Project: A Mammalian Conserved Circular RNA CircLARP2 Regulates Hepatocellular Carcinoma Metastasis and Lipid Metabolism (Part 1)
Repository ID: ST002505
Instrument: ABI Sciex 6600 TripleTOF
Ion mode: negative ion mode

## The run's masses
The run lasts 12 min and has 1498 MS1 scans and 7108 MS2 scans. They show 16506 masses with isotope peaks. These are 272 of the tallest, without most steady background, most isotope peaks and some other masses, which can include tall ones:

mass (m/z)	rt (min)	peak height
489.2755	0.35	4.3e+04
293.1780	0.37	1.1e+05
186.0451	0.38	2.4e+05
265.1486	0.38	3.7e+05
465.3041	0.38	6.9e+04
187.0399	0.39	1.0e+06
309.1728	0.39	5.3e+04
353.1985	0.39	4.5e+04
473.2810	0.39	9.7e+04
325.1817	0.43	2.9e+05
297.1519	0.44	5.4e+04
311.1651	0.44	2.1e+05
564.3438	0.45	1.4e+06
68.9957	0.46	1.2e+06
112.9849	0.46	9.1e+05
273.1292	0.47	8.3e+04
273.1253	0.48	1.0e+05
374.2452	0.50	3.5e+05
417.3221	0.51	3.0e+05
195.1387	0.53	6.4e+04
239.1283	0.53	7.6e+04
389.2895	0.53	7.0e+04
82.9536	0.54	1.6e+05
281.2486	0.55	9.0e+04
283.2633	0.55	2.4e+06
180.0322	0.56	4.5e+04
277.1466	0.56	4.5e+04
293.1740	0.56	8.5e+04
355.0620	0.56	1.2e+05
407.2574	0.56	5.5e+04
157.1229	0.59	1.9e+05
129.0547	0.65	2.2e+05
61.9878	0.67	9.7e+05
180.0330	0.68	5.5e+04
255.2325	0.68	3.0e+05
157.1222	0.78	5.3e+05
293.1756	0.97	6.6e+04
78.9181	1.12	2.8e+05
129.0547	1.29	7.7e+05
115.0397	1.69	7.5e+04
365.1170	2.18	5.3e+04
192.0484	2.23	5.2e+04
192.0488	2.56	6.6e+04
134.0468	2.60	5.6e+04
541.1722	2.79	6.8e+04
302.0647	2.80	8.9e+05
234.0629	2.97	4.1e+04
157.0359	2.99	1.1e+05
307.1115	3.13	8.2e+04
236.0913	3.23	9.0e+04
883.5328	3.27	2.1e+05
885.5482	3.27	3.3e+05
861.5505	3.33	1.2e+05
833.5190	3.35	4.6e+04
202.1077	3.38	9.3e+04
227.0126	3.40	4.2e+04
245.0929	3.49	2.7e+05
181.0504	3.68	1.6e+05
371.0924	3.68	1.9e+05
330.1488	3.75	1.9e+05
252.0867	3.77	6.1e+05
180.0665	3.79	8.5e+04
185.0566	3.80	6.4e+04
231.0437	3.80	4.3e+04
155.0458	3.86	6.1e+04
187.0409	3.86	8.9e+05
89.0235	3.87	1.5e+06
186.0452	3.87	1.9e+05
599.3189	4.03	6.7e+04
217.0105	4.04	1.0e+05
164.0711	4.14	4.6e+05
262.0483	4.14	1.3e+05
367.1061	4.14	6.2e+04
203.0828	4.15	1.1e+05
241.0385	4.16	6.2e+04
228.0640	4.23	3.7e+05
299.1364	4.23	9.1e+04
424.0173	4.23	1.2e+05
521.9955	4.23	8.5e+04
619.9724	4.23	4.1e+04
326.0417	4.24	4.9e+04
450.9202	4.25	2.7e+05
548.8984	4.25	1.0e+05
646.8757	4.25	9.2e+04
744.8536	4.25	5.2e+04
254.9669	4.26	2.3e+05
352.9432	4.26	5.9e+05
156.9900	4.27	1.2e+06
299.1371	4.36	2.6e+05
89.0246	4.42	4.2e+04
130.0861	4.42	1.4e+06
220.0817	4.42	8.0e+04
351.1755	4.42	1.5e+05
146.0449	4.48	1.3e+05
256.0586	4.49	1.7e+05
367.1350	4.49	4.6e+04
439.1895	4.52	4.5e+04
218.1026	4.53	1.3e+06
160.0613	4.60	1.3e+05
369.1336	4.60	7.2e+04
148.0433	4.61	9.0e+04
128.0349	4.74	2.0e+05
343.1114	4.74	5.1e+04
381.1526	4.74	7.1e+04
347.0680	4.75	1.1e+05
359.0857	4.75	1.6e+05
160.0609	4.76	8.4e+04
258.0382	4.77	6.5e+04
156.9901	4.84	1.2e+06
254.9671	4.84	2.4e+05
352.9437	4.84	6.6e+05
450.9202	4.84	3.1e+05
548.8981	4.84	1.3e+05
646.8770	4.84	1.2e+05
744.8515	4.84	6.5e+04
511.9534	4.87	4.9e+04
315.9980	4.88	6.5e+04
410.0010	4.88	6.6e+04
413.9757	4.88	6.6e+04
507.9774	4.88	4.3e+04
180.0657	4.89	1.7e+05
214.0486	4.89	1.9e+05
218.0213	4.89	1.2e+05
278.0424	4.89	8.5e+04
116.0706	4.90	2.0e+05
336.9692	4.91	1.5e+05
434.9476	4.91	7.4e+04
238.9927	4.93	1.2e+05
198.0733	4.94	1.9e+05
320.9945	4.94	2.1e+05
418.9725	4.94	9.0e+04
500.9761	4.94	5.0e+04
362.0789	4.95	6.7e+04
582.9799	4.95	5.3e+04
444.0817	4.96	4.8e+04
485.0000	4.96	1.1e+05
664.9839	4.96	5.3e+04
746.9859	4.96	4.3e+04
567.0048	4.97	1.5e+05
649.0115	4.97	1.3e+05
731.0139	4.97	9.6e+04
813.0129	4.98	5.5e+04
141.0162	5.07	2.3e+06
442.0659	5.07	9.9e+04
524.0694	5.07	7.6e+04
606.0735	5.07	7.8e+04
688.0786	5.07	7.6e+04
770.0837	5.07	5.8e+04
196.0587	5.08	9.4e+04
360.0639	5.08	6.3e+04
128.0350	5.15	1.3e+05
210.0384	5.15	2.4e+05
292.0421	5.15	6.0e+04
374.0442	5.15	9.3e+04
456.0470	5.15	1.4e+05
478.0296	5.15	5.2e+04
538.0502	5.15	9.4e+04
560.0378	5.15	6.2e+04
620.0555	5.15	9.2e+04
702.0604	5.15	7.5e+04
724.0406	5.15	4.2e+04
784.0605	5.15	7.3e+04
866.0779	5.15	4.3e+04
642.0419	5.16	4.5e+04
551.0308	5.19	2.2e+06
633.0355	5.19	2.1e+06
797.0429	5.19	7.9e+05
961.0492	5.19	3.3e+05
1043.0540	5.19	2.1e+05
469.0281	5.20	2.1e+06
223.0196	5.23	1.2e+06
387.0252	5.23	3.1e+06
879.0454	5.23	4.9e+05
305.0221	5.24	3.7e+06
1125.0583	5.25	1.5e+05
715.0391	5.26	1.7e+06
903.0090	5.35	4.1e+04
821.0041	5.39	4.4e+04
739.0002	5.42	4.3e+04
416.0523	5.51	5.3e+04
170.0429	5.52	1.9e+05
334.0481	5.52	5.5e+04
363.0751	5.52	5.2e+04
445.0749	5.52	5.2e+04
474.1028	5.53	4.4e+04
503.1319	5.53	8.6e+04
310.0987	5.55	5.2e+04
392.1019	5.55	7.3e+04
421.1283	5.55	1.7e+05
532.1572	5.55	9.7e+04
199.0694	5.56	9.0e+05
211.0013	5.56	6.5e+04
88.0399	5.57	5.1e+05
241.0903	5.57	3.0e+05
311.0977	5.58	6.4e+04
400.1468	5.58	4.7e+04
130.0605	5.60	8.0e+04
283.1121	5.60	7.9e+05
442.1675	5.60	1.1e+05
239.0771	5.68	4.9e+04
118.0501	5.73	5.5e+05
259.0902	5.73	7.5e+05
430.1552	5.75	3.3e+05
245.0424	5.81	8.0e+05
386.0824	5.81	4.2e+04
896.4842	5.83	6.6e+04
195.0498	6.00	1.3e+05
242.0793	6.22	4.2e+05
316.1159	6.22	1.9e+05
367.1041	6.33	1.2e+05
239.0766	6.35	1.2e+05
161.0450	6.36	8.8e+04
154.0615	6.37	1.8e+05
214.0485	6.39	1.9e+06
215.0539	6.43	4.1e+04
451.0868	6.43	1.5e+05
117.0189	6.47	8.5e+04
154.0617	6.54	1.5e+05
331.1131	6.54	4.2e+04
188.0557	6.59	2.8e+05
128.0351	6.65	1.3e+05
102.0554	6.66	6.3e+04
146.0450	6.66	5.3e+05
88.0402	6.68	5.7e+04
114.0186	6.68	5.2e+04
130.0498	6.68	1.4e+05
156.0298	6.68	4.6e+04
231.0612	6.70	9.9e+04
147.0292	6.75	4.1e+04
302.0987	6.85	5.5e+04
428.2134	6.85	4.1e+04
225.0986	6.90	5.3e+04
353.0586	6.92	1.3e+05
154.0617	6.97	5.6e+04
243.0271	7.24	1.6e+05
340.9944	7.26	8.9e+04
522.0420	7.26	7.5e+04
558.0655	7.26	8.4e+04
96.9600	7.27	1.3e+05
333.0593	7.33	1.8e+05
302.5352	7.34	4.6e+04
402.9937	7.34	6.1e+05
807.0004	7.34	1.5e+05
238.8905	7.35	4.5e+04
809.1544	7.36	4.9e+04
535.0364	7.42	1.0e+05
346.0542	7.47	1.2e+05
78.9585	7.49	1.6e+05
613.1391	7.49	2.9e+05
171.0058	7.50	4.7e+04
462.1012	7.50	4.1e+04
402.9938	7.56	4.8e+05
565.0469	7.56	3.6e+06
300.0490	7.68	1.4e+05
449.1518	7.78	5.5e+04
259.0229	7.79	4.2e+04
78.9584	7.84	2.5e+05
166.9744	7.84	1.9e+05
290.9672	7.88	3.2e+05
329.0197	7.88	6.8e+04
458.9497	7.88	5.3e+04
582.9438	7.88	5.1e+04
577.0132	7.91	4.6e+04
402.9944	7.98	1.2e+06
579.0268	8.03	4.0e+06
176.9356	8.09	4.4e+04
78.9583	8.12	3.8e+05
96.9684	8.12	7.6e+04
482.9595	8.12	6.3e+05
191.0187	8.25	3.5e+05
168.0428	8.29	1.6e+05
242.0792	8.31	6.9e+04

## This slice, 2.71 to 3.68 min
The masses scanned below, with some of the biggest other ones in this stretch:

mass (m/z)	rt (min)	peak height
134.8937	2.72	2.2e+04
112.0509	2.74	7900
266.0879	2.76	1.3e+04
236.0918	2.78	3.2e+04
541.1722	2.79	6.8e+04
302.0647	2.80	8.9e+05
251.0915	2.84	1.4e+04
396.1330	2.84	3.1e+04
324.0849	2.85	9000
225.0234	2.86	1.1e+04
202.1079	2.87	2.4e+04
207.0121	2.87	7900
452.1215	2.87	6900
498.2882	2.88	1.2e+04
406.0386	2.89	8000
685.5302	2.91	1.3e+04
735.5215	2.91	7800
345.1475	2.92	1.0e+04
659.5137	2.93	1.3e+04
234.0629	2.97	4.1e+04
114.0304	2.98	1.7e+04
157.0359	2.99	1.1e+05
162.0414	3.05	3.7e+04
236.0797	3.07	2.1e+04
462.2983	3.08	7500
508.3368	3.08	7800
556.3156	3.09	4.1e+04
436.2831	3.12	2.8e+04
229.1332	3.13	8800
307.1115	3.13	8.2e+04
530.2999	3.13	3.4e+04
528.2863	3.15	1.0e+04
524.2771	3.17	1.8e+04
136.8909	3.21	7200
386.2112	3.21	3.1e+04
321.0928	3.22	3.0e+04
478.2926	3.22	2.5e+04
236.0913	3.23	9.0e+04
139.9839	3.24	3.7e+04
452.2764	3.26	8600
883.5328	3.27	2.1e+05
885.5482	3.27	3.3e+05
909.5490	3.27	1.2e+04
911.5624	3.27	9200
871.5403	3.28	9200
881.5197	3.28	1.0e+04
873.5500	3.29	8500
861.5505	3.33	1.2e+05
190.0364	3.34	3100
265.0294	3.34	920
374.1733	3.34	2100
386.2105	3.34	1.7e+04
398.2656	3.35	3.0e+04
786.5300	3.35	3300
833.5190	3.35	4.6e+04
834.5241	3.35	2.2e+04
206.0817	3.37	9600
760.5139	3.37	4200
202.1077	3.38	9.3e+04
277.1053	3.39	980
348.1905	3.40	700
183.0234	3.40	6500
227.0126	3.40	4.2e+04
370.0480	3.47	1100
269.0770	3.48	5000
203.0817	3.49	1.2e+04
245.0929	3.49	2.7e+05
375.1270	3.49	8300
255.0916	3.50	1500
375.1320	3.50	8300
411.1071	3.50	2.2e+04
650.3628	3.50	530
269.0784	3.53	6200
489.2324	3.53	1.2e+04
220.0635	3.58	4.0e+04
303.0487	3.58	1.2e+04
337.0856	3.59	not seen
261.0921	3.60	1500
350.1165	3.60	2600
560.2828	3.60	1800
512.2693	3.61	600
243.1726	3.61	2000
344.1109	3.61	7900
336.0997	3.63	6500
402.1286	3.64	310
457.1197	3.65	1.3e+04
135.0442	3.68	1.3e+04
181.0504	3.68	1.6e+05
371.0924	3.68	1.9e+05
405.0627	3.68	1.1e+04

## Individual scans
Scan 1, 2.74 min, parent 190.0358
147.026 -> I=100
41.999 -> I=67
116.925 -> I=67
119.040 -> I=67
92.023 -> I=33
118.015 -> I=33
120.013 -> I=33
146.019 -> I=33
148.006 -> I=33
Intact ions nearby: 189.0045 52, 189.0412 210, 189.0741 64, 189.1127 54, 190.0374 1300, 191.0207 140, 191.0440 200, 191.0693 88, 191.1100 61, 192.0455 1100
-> Best ion formula, uncertain: C7H4N5O2-. This scan alone may not settle the call. Much of the strong signal is not assigned to this ion.

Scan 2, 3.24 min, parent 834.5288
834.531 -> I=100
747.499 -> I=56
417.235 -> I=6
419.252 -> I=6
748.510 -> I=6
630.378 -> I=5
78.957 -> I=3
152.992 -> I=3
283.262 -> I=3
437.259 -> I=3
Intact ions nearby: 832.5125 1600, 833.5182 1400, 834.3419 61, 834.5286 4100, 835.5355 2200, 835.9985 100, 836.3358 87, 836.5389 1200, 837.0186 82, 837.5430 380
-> C46H77NO10P-; most likely C46H78NO10P as [M-H]-. No structure assigned. Class: Glycerophospholipids.
Assigned peaks: 834.531 C46H77NO10P- (precursor); 630.378 C32H57NO9P-; 283.262 C18H35O2-

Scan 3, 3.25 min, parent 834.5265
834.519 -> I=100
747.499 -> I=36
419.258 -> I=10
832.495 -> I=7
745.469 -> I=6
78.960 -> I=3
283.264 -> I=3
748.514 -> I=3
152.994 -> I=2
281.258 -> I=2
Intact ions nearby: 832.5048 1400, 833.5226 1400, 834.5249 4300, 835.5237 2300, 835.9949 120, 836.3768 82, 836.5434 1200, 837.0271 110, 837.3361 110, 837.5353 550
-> Ion C46H77NO10P-; neutral C46H78NO10P, RDBE 9; structure open.
Assigned peaks: 834.519 C46H77NO10P- (precursor); 283.264 C18H35O2-; 78.960 O3P-

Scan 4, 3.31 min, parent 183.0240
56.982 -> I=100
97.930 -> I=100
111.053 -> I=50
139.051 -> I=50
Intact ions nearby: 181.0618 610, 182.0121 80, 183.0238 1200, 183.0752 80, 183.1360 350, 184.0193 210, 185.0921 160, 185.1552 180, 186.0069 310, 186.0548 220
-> Best ion formula, uncertain: C7H7N2O2S-. This ion alone may not settle the call.
Assigned peaks: 139.051 C6H7N2O2- loss of CS; 56.982 C2HS-

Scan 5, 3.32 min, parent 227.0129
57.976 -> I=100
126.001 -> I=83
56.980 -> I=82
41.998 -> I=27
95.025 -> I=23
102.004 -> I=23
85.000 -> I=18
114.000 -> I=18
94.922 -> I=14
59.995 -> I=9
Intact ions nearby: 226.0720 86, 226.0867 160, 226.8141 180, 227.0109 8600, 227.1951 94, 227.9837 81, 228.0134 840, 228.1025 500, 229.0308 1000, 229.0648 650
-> C8H7N2O4S-; most likely C8H8N2O4S as [M-H]-. No structure assigned. Class: Carboxylic acids and derivatives.
Assigned peaks: 126.001 C5H4NOS-; 95.025 C4H3N2O-; 57.976 CNS-; 56.980 C2HS-; 41.998 CNO-

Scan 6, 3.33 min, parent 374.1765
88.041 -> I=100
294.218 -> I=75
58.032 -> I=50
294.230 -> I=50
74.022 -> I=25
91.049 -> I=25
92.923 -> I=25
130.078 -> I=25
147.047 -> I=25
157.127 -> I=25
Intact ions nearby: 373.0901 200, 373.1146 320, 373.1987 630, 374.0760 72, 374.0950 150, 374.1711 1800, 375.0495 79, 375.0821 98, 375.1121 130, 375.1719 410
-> C16H28N3O5S-; most likely C16H29N3O5S as [M-H]-. No structure assigned. Class: Carboxylic acids and derivatives. This scan alone may not settle the call.
Assigned peaks: 294.218 C16H28N3O2- loss of SO3; 88.041 C3H6NO2-
Ranked candidates for C16H29N3O5S [M-H]-: 0.12 CSCCC(NC(C)=O)C(=O)NC(CC(C)C)C(=O)NC(C)C(=O)O (in silico); 0.04 CCC(C)C(NC(=O)C(CCSC)NC(C)=O)C(=O)NC(C)C(=O)O (in silico); 0.84 something else

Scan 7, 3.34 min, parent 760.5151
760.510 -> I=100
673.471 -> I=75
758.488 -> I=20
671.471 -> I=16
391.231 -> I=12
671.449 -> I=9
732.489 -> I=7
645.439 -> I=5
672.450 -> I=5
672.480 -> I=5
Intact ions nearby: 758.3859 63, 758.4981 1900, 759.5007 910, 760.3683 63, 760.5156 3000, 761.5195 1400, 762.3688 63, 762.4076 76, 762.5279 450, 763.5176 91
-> The ion is C40H75NO10P-. This scan alone may not settle the call.

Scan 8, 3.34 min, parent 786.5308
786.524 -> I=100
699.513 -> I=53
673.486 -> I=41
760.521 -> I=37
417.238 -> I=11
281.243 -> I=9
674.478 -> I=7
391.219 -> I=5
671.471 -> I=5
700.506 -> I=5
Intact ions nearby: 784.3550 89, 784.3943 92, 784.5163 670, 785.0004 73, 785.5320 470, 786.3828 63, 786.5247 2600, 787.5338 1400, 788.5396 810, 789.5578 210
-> Best ion formula, uncertain: C42H77NO10P-.

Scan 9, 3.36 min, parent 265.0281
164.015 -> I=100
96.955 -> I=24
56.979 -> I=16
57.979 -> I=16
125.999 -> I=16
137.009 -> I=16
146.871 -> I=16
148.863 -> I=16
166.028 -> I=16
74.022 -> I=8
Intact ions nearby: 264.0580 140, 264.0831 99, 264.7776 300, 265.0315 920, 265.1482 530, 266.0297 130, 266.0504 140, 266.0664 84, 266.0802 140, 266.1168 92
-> Tentative formulas, best first: C11H9N2O4S- 0.14. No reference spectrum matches.

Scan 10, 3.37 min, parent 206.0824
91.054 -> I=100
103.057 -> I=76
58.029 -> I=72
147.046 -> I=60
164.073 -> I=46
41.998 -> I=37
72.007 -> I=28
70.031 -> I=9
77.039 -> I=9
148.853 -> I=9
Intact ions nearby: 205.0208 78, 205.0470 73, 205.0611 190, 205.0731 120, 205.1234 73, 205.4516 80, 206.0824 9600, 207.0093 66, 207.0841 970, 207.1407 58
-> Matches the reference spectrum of N-acetylphenylalanine. Formula C11H13NO3, ion [M-H]-, structure c1ccccc1CC(NC(C)=O)C(=O)O.
Assigned peaks: 164.073 C9H10NO2- loss of C2H2O; 147.046 C9H7O2- from *C(Cc1ccccc1)C(=O)O; 91.054 C7H7- from *Cc1ccccc1; 70.031 C3H4NO-; 58.029 C2H4NO-; 41.998 CNO- cyanate

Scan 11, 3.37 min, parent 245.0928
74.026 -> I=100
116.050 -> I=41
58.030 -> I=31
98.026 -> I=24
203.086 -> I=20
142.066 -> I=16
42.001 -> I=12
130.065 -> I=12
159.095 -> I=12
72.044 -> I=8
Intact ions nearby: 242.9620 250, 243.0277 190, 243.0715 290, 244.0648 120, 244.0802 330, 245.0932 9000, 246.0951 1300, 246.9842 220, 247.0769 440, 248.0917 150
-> [M-H]-, C13H14N2O3, CC(O)=NC(Cc1c[nH]c2ccccc12)C(=O)O, N-Acetyltryptophan [level 2]. Compound class: Carboxylic acids and derivatives.
Assigned peaks: 142.066 C10H8N-; 130.065 C9H8N- from *Cc1c[nH]c2ccccc12; 116.050 C8H6N- from *c1c[nH]c2ccccc12; 74.026 C2H4NO2- glycinate; 72.044 C3H6NO-; 58.030 C2H4NO-

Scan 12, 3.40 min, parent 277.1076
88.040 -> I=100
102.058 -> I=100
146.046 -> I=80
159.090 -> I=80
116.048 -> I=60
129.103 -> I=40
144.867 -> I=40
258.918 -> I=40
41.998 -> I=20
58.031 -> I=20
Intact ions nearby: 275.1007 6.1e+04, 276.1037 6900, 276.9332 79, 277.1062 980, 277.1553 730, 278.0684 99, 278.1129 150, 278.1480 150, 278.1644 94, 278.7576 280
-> Small ions: 88.040 C3H6NO2-. Formula: undetermined. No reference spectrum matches. The spectrum may be mixed.

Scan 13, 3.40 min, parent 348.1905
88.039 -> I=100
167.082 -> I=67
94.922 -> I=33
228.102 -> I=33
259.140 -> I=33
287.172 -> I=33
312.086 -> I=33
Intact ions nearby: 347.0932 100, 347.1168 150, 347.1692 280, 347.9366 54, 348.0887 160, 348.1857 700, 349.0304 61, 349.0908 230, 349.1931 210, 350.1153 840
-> Best ion formula, uncertain: C18H26N3O4-. This scan alone may not settle the call. Much of the strong signal is not assigned to this ion.

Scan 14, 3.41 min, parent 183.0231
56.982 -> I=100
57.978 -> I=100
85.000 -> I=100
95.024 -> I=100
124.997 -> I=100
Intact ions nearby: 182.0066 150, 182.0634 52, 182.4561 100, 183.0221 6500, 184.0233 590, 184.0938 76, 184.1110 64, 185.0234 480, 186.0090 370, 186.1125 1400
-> Best ion formula, uncertain: C7H7N2O2S-. This ion alone may not settle the call.
Assigned peaks: 95.024 C4H3N2O- loss of C3H4OS; 56.982 C2HS-

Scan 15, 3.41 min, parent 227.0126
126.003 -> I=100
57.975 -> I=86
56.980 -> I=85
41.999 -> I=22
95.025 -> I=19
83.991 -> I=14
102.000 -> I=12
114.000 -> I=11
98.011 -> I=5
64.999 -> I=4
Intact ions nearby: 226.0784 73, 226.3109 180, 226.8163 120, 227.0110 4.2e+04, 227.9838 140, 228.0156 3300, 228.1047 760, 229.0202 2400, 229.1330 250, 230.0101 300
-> C8H7N2O4S-; most likely C8H8N2O4S as [M-H]-. No structure assigned. Class: Carboxylic acids and derivatives.
Assigned peaks: 126.003 C5H4NOS-; 95.025 C4H3N2O-; 83.991 C3H2NS-; 57.975 CNS-; 56.980 C2HS-; 41.999 CNO-

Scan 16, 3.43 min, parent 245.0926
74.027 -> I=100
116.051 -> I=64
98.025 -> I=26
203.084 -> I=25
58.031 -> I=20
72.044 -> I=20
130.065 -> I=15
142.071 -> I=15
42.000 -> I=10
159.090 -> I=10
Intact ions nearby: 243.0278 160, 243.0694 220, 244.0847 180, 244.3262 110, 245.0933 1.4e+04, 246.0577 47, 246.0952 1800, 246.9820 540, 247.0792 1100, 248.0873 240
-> [M-H]-, C13H14N2O3, CC(O)=NC(Cc1c[nH]c2ccccc12)C(=O)O, N-Acetyltryptophan [level 2] Isomers are not excluded.
Assigned peaks: 203.084 C11H11N2O2- loss of C2H2O; 130.065 C9H8N- from *Cc1c[nH]c2ccccc12; 116.051 C8H6N- from *c1c[nH]c2ccccc12; 98.025 C4H4NO2-; 72.044 C3H6NO-; 42.000 CNO-

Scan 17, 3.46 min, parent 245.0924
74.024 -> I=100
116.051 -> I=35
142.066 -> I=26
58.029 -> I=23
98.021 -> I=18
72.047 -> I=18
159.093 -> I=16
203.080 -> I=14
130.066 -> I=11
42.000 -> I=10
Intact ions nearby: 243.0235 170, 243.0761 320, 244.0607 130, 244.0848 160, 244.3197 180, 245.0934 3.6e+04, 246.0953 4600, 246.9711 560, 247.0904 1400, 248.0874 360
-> Level 2: N-Acetyltryptophan | C13H14N2O3 | [M-H]- | C(c1c[nH]c2ccccc12)C(N=C(C)O)C(=O)O.
Assigned peaks: 159.093 C10H11N2- loss of C3H2O3; 142.066 C10H8N-; 130.066 C9H8N- from *Cc1c[nH]c2ccccc12; 116.051 C8H6N- from *c1c[nH]c2ccccc12; 74.024 C2H4NO2- glycinate; 72.047 C3H6NO-; 58.029 C2H4NO-

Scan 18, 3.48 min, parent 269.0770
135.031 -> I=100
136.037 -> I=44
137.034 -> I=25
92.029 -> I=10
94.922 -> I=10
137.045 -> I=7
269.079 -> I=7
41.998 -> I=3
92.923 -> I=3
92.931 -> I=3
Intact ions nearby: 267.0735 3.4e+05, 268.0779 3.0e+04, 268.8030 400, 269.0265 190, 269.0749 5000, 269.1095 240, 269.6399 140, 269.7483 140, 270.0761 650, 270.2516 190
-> Best ion formula, uncertain: C11H13N2O6-. This spectrum alone may not be enough to confirm it.
Assigned peaks: 269.079 C11H13N2O6- (precursor); 137.045 C4H9O5-; 135.031 C4H7O5-

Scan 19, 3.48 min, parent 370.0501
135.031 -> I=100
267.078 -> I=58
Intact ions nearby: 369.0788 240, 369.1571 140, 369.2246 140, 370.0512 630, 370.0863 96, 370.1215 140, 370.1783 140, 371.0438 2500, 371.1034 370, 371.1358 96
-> Tentative formulas, best first: C17H12N3O5S- 0.61. The first would be C17H13N3O5S as [M-H]-. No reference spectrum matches.

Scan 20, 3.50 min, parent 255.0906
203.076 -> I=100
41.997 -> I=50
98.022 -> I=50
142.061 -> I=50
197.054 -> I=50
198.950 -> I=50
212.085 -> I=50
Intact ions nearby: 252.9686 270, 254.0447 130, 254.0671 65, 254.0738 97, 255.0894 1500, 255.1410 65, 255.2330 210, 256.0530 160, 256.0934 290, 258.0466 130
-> The ion is C13H11N4O2-. Possibly formed in the source. Much of the strong signal is not assigned to this ion.

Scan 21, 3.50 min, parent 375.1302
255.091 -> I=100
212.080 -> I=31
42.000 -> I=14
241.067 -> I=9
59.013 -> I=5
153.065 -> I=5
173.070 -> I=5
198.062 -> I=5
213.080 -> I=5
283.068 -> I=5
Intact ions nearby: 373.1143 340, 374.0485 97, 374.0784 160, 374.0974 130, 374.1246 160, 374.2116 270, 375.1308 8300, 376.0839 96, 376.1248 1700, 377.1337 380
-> Likely Riboflavin, Cc1cc2nc3c(=O)[nH]c(=O)nc-3n(CC(O)C(O)C(O)CO)c2cc1C (C17H20N4O6, [M-H]-). Class: Pteridines and derivatives.
Assigned peaks: 283.068 C10H11N4O6- loss of C7H8; 42.000 CNO- cyanate
Ranked candidates for C17H20N4O6 [M-H]-: 0.77 Riboflavin, Cc1cc2nc3c(=O)[nH]c(=O)nc-3n(CC(O)C(O)C(O)CO)c2cc1C; 0.07 Cc1cc(CC(O)C(O)C(O)CO)c2nc3[nH]c(=O)[nH]c(=O)c3nc2c1C; 0.04 Cc1cc2nc(-c3nnco3)c(=O)n(CC(O)C(O)C(O)CO)c2cc1C; 0.12 something else

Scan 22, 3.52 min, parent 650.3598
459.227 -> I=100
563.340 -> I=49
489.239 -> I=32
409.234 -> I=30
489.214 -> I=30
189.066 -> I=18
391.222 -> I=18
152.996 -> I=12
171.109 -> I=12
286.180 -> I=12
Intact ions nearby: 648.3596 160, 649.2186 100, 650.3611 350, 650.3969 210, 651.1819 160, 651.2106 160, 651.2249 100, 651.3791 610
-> Tentative formulas, best first: C31H58NO9P2- 0.18. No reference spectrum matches.

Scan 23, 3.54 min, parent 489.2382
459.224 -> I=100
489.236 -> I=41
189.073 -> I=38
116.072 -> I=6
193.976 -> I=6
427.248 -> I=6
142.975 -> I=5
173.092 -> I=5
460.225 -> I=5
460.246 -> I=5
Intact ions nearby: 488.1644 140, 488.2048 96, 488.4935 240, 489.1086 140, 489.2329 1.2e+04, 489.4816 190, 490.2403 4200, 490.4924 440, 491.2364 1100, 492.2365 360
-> Mass differences fit CH2O to 459.224. Small ions: 116.072 C5H10NO2-. Formula: undetermined. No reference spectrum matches.

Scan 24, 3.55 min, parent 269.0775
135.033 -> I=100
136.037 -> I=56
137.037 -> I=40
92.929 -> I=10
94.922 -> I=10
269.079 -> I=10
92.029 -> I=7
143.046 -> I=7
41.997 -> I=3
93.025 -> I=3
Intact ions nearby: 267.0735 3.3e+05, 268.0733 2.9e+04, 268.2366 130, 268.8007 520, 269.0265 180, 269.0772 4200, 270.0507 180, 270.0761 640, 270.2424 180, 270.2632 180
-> Tentative formulas, best first: C11H13N2O6- 0.85. The first would be C11H14N2O6 as [M-H]-. Under C11H13N2O6-: fragments: 143.046 C5H7N2O3-, 137.037 C6H5N2O2-. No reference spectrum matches.

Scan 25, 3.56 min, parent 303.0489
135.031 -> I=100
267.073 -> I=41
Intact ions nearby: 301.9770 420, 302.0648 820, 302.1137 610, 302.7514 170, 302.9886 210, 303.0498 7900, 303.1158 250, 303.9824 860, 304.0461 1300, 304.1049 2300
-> Likely Inosine, O=c1nc[nH]c2c1ncn2C1OC(CO)C(O)C1O (C10H12N4O5, [M+Cl]-).
Assigned peaks: 267.073 C10H11N4O5- loss of HCl
Ranked candidates for C10H12N4O5 [M+Cl]-: 0.78 Inosine, O=c1nc[nH]c2c1ncn2C1OC(CO)C(O)C1O; 0.22 something else

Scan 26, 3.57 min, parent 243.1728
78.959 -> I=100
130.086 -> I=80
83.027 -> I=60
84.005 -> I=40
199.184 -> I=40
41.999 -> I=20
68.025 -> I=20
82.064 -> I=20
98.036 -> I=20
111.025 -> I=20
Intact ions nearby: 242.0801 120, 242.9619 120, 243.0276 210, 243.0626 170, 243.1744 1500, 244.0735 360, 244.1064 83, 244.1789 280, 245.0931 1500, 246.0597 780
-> Best ion formula, uncertain: C12H23N2O3-. This scan alone may not settle the call. Much of the strong signal is not assigned to this ion.

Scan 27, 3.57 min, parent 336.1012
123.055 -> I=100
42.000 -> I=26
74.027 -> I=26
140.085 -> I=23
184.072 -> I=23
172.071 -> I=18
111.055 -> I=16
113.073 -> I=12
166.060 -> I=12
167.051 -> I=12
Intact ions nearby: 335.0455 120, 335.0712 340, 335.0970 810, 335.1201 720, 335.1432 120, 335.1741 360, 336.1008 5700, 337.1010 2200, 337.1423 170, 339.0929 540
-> Small ions: 172.071 C6H10N3O3-, 113.073 C5H9N2O-. Formula: undetermined. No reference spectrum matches.

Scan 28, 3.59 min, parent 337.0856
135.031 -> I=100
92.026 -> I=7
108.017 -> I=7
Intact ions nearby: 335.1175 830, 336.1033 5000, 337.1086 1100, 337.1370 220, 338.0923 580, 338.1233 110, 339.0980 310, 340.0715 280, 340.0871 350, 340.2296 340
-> Tentative formulas, best first: C15H17N2O5S- 0.39. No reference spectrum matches.

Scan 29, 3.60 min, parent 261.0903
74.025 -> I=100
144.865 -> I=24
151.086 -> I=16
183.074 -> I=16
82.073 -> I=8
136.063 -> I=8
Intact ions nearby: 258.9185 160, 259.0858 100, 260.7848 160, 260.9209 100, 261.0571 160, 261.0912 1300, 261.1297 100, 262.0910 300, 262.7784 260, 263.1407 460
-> Small ions: 74.025 C2H4NO2-. Often a marker: 74.025 (glycinate); isomers are possible. Tentative formulas, best first: C13H13N2O4- 0.08. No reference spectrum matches.

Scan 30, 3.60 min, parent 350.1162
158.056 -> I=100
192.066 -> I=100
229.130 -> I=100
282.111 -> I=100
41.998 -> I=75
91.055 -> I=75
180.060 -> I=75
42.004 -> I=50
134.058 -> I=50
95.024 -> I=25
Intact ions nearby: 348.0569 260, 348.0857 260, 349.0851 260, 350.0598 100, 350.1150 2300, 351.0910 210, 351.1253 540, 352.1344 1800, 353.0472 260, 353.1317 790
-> Small ions: 91.055 C7H7-. Formula: undetermined. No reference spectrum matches.

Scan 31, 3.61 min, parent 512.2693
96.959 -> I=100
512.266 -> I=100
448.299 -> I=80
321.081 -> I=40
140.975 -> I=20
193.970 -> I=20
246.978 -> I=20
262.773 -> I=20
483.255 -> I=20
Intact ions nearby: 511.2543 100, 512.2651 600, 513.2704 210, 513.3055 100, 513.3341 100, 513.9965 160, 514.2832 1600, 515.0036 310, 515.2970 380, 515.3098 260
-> [M-H]- of C26H43NO7S; best candidate, uncertain: Sulfoglycolithocholic acid, CC(CCC(=O)NCC(=O)O)C1CCC2C3CCC4CC(OS(=O)(=O)O)CCC4(C)C3CCC12C. Class: Steroids and steroid derivatives.
Assigned peaks: 512.266 C26H42NO7S- (precursor); 96.959 HO4S-
Ranked candidates for C26H43NO7S [M-H]-: 0.63 Sulfoglycolithocholic acid, CC(CCC(=O)NCC(=O)O)C1CCC2C3CCC4CC(OS(=O)(=O)O)CCC4(C)C3CCC12C; 0.37 something else

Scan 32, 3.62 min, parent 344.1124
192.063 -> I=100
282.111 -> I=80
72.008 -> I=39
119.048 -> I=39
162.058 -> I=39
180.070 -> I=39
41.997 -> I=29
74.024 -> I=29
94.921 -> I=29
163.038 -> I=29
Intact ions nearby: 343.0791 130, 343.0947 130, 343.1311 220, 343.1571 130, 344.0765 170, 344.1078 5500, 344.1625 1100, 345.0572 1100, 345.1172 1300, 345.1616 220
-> C18H18NO6-; most likely C18H19NO6 as [M-H]-. No structure assigned.

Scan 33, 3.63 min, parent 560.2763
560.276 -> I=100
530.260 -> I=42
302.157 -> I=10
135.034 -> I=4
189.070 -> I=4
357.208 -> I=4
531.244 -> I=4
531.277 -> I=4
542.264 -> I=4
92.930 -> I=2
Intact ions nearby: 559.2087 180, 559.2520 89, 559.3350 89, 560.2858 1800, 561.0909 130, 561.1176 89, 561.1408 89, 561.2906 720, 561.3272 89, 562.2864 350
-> Level 4: C30H35FN7O3-.
Assigned peaks: 560.276 C30H35FN7O3- (precursor); 542.264 C30H33FN7O2- loss of H2O

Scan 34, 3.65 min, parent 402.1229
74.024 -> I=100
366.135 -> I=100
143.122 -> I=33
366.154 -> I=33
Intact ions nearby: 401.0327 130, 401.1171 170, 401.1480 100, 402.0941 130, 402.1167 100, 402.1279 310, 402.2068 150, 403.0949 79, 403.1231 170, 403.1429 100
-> Best ion formula, uncertain: C20H21ClN3O4-. This ion alone may not settle the call. Much of the strong signal is not assigned to this ion.

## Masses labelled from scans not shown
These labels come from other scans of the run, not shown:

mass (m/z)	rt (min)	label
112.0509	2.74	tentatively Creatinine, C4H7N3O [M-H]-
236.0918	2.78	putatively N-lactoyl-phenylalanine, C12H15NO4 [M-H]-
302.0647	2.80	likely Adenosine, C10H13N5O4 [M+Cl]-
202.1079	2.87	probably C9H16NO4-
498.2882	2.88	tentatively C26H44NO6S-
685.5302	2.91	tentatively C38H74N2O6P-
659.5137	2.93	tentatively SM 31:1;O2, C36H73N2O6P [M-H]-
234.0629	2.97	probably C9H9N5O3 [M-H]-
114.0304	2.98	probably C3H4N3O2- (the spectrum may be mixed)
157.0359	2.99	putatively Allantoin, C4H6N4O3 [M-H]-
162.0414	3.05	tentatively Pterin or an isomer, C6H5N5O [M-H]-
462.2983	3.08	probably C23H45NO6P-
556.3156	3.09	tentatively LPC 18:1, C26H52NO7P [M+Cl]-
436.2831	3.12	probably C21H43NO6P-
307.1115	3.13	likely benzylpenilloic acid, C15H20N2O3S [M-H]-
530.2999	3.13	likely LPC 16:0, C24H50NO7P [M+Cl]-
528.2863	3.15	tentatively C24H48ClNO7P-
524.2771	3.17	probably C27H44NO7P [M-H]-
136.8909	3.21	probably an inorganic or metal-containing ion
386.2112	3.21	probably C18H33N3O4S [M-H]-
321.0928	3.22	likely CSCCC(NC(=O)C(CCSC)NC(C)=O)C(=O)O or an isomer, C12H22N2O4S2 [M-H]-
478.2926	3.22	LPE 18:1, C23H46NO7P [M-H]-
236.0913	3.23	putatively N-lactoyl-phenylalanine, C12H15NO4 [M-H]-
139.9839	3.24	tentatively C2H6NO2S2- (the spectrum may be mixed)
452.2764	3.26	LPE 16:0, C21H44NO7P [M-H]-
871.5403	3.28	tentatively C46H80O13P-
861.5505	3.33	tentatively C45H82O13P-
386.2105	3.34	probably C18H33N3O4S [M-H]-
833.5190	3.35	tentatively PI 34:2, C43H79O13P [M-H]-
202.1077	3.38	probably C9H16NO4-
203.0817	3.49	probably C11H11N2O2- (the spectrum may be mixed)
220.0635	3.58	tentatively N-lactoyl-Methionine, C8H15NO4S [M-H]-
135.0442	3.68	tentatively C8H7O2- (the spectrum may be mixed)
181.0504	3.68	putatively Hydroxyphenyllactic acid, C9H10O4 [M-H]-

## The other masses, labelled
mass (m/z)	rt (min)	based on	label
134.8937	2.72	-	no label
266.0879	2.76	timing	probably [M-H]- of the molecule that gives 302.0647 (likely Adenosine)
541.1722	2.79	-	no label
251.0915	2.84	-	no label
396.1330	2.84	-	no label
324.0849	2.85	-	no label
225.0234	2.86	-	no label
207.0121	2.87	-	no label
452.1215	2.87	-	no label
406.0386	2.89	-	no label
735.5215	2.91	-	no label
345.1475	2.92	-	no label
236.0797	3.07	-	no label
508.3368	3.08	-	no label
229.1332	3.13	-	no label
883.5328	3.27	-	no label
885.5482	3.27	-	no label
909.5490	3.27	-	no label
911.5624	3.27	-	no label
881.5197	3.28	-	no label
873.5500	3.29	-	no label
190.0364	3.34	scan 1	tentatively C7H4N5O2- (the spectrum may be mixed)
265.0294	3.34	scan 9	no label
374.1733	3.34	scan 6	probably C16H29N3O5S [M-H]-
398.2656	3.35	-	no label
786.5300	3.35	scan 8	tentatively C42H77NO10P-
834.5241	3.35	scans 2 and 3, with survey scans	probably an isotope peak of 833.5190, and not the ion that its scan alone suggests
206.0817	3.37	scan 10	putatively N-acetylphenylalanine, C11H13NO3 [M-H]-
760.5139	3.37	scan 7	probably C40H75NO10P-
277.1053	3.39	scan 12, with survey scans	probably an isotope peak of 275.1024
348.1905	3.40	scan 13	tentatively C18H26N3O4- (the spectrum may be mixed)
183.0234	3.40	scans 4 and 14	tentatively C7H7N2O2S-
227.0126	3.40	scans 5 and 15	probably C8H8N2O4S [M-H]-
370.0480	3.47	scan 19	no label
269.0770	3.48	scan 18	tentatively C11H13N2O6-
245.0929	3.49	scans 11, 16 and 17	putatively N-Acetyltryptophan, C13H14N2O3 [M-H]-
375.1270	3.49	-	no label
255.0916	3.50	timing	probably an in-source fragment of the molecule that gives 375.1320 (likely Riboflavin)
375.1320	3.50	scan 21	likely Riboflavin, C17H20N4O6 [M-H]-
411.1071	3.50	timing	probably [M+Cl]- of the molecule that gives 375.1320 (likely Riboflavin)
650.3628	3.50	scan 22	no label
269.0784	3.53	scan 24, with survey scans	probably an isotope peak of 267.0725
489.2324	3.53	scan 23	no label
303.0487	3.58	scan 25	likely Inosine, C10H12N4O5 [M+Cl]-
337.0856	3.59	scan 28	no label
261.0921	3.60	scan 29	no label
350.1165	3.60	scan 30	no label
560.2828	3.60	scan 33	C30H35FN7O3-
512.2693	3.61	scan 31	tentatively Sulfoglycolithocholic acid, C26H43NO7S [M-H]-
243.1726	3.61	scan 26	tentatively C12H23N2O3- (the spectrum may be mixed)
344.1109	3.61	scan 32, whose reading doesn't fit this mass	no label
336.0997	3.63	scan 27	no label
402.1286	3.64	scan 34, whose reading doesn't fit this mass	no label
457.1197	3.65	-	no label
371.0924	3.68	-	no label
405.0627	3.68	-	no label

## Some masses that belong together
- At 2.80 min, 2 masses probably come from one molecule, likely Adenosine (C10H13N5O4): 302.0647 [M+Cl]- and 266.0879 [M-H]-.
- At 3.50 min, 3 masses probably come from one molecule, likely Riboflavin (C17H20N4O6): 375.1320 [M-H]-, 411.1071 [M+Cl]- and 255.0916 fragment.